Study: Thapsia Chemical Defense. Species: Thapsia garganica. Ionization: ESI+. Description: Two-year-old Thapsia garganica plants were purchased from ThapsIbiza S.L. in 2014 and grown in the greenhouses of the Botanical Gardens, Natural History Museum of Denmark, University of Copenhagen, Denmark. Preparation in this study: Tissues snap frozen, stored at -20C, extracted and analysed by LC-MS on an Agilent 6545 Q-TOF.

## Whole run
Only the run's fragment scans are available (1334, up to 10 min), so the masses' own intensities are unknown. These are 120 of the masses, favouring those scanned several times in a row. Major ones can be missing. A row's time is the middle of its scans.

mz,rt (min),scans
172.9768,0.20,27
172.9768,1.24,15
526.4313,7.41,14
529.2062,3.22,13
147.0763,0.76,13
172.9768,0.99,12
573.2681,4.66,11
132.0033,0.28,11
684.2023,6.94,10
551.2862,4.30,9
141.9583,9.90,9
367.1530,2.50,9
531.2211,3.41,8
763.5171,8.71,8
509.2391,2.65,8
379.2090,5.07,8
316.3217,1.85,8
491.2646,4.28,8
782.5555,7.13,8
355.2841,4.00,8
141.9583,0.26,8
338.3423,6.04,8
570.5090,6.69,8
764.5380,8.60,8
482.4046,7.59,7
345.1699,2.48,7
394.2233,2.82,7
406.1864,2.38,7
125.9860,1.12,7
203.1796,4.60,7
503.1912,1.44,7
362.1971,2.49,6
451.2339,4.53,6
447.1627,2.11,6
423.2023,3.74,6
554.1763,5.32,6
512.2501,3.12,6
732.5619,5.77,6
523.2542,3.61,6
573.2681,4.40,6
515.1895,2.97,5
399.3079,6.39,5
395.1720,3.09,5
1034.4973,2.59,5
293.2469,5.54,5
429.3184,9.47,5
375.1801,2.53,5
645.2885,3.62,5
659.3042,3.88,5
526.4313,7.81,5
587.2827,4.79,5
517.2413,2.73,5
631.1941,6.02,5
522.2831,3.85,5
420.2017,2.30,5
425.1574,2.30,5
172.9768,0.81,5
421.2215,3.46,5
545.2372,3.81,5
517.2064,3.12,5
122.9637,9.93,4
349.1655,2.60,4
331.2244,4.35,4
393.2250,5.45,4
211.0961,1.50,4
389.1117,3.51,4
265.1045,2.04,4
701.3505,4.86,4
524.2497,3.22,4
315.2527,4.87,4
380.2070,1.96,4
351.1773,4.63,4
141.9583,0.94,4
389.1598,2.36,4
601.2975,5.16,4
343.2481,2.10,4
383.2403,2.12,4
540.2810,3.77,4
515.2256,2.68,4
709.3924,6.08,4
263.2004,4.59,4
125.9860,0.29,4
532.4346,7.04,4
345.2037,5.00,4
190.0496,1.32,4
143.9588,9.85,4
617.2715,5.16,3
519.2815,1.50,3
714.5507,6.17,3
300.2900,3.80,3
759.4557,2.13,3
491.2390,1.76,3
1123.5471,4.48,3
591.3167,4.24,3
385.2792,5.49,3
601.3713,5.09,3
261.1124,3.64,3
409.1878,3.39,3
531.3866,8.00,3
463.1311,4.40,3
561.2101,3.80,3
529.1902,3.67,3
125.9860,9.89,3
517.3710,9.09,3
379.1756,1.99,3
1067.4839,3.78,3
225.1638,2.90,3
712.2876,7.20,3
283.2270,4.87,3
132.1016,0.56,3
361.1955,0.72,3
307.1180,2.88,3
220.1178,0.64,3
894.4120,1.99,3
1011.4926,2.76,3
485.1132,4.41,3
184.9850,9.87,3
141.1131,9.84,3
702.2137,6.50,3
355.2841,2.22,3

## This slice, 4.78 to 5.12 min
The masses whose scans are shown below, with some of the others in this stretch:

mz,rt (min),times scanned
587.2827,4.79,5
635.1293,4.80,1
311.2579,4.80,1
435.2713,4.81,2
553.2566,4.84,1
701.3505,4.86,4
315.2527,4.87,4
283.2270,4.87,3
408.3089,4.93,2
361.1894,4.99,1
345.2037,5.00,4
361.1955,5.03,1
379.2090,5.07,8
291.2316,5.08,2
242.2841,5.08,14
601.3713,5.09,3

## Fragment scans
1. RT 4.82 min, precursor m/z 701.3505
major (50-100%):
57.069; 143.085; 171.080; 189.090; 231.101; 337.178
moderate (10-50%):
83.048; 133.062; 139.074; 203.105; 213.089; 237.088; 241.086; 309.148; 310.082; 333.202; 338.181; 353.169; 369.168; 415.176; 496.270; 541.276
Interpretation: Ion formula probably C36H54NaO12+.
Chance of each structure for C36H54O12 [M+Na]+: 0.10 CC=C(C)C(=O)OC1C(C)=C2C(C1OC(=O)CCCCCCC)C(C)(OC(=O)CCC)CC(OC(=O)CCC)C1(O)C2OC(=O)C1(C)O; 0.04 CC=C(C)C(=O)OC1C(C)=C2C(C1OC(=O)CCCCC(C)CC)C(C)(OC(C)=O)CC(OC(=O)C(C)CC)C1(O)C2OC(=O)C1(C)O; 0.86 other

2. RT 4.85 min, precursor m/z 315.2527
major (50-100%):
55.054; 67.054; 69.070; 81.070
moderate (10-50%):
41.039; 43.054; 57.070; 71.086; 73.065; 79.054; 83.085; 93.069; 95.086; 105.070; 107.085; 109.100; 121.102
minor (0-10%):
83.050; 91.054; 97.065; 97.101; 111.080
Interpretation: Likely formula C18H34O4 ([M+H]+, ion C18H35O4+). Class: Fatty Acyls.

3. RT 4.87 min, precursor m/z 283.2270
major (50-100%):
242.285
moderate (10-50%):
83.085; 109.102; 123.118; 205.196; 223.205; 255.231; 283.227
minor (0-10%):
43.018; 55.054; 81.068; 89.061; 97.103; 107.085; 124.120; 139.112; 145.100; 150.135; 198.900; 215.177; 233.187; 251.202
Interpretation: Neutral losses: CO to 255.231, C2H4O2 to 223.205. Composition C17H31O3+; not identified further. A better scan would help confirm this.

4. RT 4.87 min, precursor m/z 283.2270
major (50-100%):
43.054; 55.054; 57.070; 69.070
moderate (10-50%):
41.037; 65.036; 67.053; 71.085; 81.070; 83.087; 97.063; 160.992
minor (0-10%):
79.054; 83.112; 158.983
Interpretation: Ion formula probably C17H31O3+.

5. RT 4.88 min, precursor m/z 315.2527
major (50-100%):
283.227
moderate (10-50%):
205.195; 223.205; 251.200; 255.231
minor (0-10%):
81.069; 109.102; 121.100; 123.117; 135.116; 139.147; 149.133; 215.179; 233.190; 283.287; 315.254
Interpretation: Likely formula C18H34O4 ([M+H]+, ion C18H35O4+).
Chance of each structure for C18H34O4 [M+H]+: 0.48 Dimethyl hexadecanedioate, COC(=O)CCCCCCCCCCCCCCC(=O)OC; 0.52 other

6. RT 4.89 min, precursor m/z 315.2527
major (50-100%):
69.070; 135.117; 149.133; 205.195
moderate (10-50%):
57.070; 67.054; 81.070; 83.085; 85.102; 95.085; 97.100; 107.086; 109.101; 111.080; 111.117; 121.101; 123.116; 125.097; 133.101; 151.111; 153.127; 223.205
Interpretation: Likely formula C18H34O4 ([M+H]+, ion C18H35O4+).

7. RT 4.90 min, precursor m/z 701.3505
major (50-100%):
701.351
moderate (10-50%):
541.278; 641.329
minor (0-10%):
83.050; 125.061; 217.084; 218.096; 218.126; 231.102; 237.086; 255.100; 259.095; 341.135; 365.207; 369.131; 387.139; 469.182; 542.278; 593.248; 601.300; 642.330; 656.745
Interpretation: Neutral losses: C2H4O2 to 641.329. Likely formula C36H54O12 ([M+Na]+, ion C36H54NaO12+).
Chance of each structure for C36H54O12 [M+Na]+: 0.11 CC=C(C)C(=O)OC1C(C)=C2C(C1OC(=O)CCCCCCCCC)C(C)(OC(C)=O)CC(OC(=O)CCC)C1(O)C2OC(=O)C1(C)O (in silico); 0.09 CC=C(C)C(=O)OC1C(C)=C2C(C1OC(=O)CCCCCCC)C(C)(OC(=O)CCC)CC(OC(=O)CCC)C1(O)C2OC(=O)C1(C)O; 0.06 CC=C(C)C(=O)OC1C(C)=C2C(C1OC(=O)CCCCC(C)CC)C(C)(OC(C)=O)CC(OC(=O)C(C)CC)C1(O)C2OC(=O)C1(C)O; 0.74 other

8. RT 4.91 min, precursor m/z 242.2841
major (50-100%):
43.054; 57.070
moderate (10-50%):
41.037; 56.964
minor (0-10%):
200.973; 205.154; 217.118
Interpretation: Composition C16H36N+; not identified further. Class: Organonitrogen compounds.

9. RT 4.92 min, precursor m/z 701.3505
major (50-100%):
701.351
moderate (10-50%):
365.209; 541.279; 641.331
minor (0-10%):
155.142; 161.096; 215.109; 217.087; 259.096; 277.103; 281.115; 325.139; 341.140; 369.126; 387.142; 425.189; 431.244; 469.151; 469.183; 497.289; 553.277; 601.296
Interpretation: Ion formula probably C36H54NaO12+.

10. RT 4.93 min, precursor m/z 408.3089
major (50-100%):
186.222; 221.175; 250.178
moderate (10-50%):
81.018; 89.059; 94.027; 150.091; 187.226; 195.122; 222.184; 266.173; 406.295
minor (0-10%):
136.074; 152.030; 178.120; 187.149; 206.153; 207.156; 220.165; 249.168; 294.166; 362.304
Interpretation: Fragments with one fitting formula: 150.091 C9H12NO+, 89.059 C4H9O2+.

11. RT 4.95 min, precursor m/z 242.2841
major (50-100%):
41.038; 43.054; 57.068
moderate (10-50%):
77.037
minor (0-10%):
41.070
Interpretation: Composition C16H36N+; not identified further. Class: Organonitrogen compounds.

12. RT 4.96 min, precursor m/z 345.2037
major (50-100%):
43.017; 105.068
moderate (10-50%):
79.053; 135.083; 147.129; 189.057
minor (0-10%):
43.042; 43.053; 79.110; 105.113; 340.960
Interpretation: Composition C19H30NaO4+; not identified further. A better scan would help confirm this.

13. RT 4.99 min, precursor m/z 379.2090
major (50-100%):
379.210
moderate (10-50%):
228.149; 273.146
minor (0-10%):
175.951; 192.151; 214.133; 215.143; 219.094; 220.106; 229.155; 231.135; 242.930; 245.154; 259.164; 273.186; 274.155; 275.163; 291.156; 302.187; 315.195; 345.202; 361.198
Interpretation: Neutral losses: H2O to 361.198. Likely formula C19H32O6 ([M+Na]+, ion C19H32NaO6+).

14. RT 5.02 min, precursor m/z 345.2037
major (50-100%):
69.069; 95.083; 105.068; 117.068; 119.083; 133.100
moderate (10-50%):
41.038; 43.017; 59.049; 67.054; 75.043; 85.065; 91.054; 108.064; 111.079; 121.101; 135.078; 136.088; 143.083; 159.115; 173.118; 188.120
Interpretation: Ion formula probably C19H30NaO4+.

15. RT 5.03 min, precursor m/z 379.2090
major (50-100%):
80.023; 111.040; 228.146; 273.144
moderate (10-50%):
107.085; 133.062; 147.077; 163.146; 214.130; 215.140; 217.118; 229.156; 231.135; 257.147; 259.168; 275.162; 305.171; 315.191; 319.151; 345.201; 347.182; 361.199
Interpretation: Likely formula C19H32O6 ([M+Na]+, ion C19H32NaO6+).

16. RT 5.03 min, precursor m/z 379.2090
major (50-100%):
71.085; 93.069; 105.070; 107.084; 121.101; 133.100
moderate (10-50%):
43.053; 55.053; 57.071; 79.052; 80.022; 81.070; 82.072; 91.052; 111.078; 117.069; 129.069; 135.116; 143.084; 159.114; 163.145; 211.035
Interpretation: Ion formula probably C19H32NaO6+.

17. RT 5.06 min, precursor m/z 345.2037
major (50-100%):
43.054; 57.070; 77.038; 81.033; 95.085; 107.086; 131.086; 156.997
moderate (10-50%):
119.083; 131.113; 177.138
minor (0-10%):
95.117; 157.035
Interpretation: Likely formula C19H30O4 ([M+Na]+, ion C19H30NaO4+).
Chance of each structure for C19H30O4 [M+Na]+: 0.17 Rapanone, CCCCCCCCCCCCCC1=C(O)C(=O)C=C(O)C1=O; 0.83 other

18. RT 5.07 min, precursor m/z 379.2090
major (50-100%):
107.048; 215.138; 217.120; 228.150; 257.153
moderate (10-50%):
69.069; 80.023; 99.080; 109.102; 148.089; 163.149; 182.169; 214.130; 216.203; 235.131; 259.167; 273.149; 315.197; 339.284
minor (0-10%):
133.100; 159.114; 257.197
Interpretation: Likely formula C19H32O6 ([M+Na]+, ion C19H32NaO6+). A better scan would help confirm this.

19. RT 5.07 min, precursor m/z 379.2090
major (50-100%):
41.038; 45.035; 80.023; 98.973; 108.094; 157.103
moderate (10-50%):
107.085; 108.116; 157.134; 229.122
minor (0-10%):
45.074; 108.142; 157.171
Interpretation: Ion formula probably C19H32NaO6+. A better scan would help confirm this.

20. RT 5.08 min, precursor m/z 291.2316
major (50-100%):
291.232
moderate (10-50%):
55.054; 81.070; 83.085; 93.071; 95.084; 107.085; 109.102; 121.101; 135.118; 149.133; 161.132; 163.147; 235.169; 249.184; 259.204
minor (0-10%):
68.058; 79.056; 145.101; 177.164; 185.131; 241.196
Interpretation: Composition C19H31O2+; not identified further.

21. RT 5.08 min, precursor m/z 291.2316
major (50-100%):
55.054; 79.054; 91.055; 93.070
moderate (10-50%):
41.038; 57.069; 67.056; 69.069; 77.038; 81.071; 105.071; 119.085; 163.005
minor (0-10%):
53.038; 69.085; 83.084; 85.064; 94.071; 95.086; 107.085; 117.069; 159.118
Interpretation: Likely formula C19H30O2 ([M+H]+, ion C19H31O2+).

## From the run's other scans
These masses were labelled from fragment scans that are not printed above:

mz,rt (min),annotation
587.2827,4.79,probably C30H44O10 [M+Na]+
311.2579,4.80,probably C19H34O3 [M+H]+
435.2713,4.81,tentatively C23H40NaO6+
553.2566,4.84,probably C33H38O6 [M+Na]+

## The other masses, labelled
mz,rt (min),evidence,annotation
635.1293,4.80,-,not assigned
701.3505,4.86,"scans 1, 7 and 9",probably C36H54O12 [M+Na]+
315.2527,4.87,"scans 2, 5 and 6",probably C18H34O4 [M+H]+
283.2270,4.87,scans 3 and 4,probably C17H31O3+
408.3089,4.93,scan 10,not assigned
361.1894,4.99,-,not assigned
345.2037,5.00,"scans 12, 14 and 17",probably C19H30O4 [M+Na]+
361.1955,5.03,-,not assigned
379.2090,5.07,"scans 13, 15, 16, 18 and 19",probably C19H32O6 [M+Na]+
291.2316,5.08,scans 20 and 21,probably C19H30O2 [M+H]+
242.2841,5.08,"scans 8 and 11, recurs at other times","C16H36N+ (perhaps background, or a peak's tail)"
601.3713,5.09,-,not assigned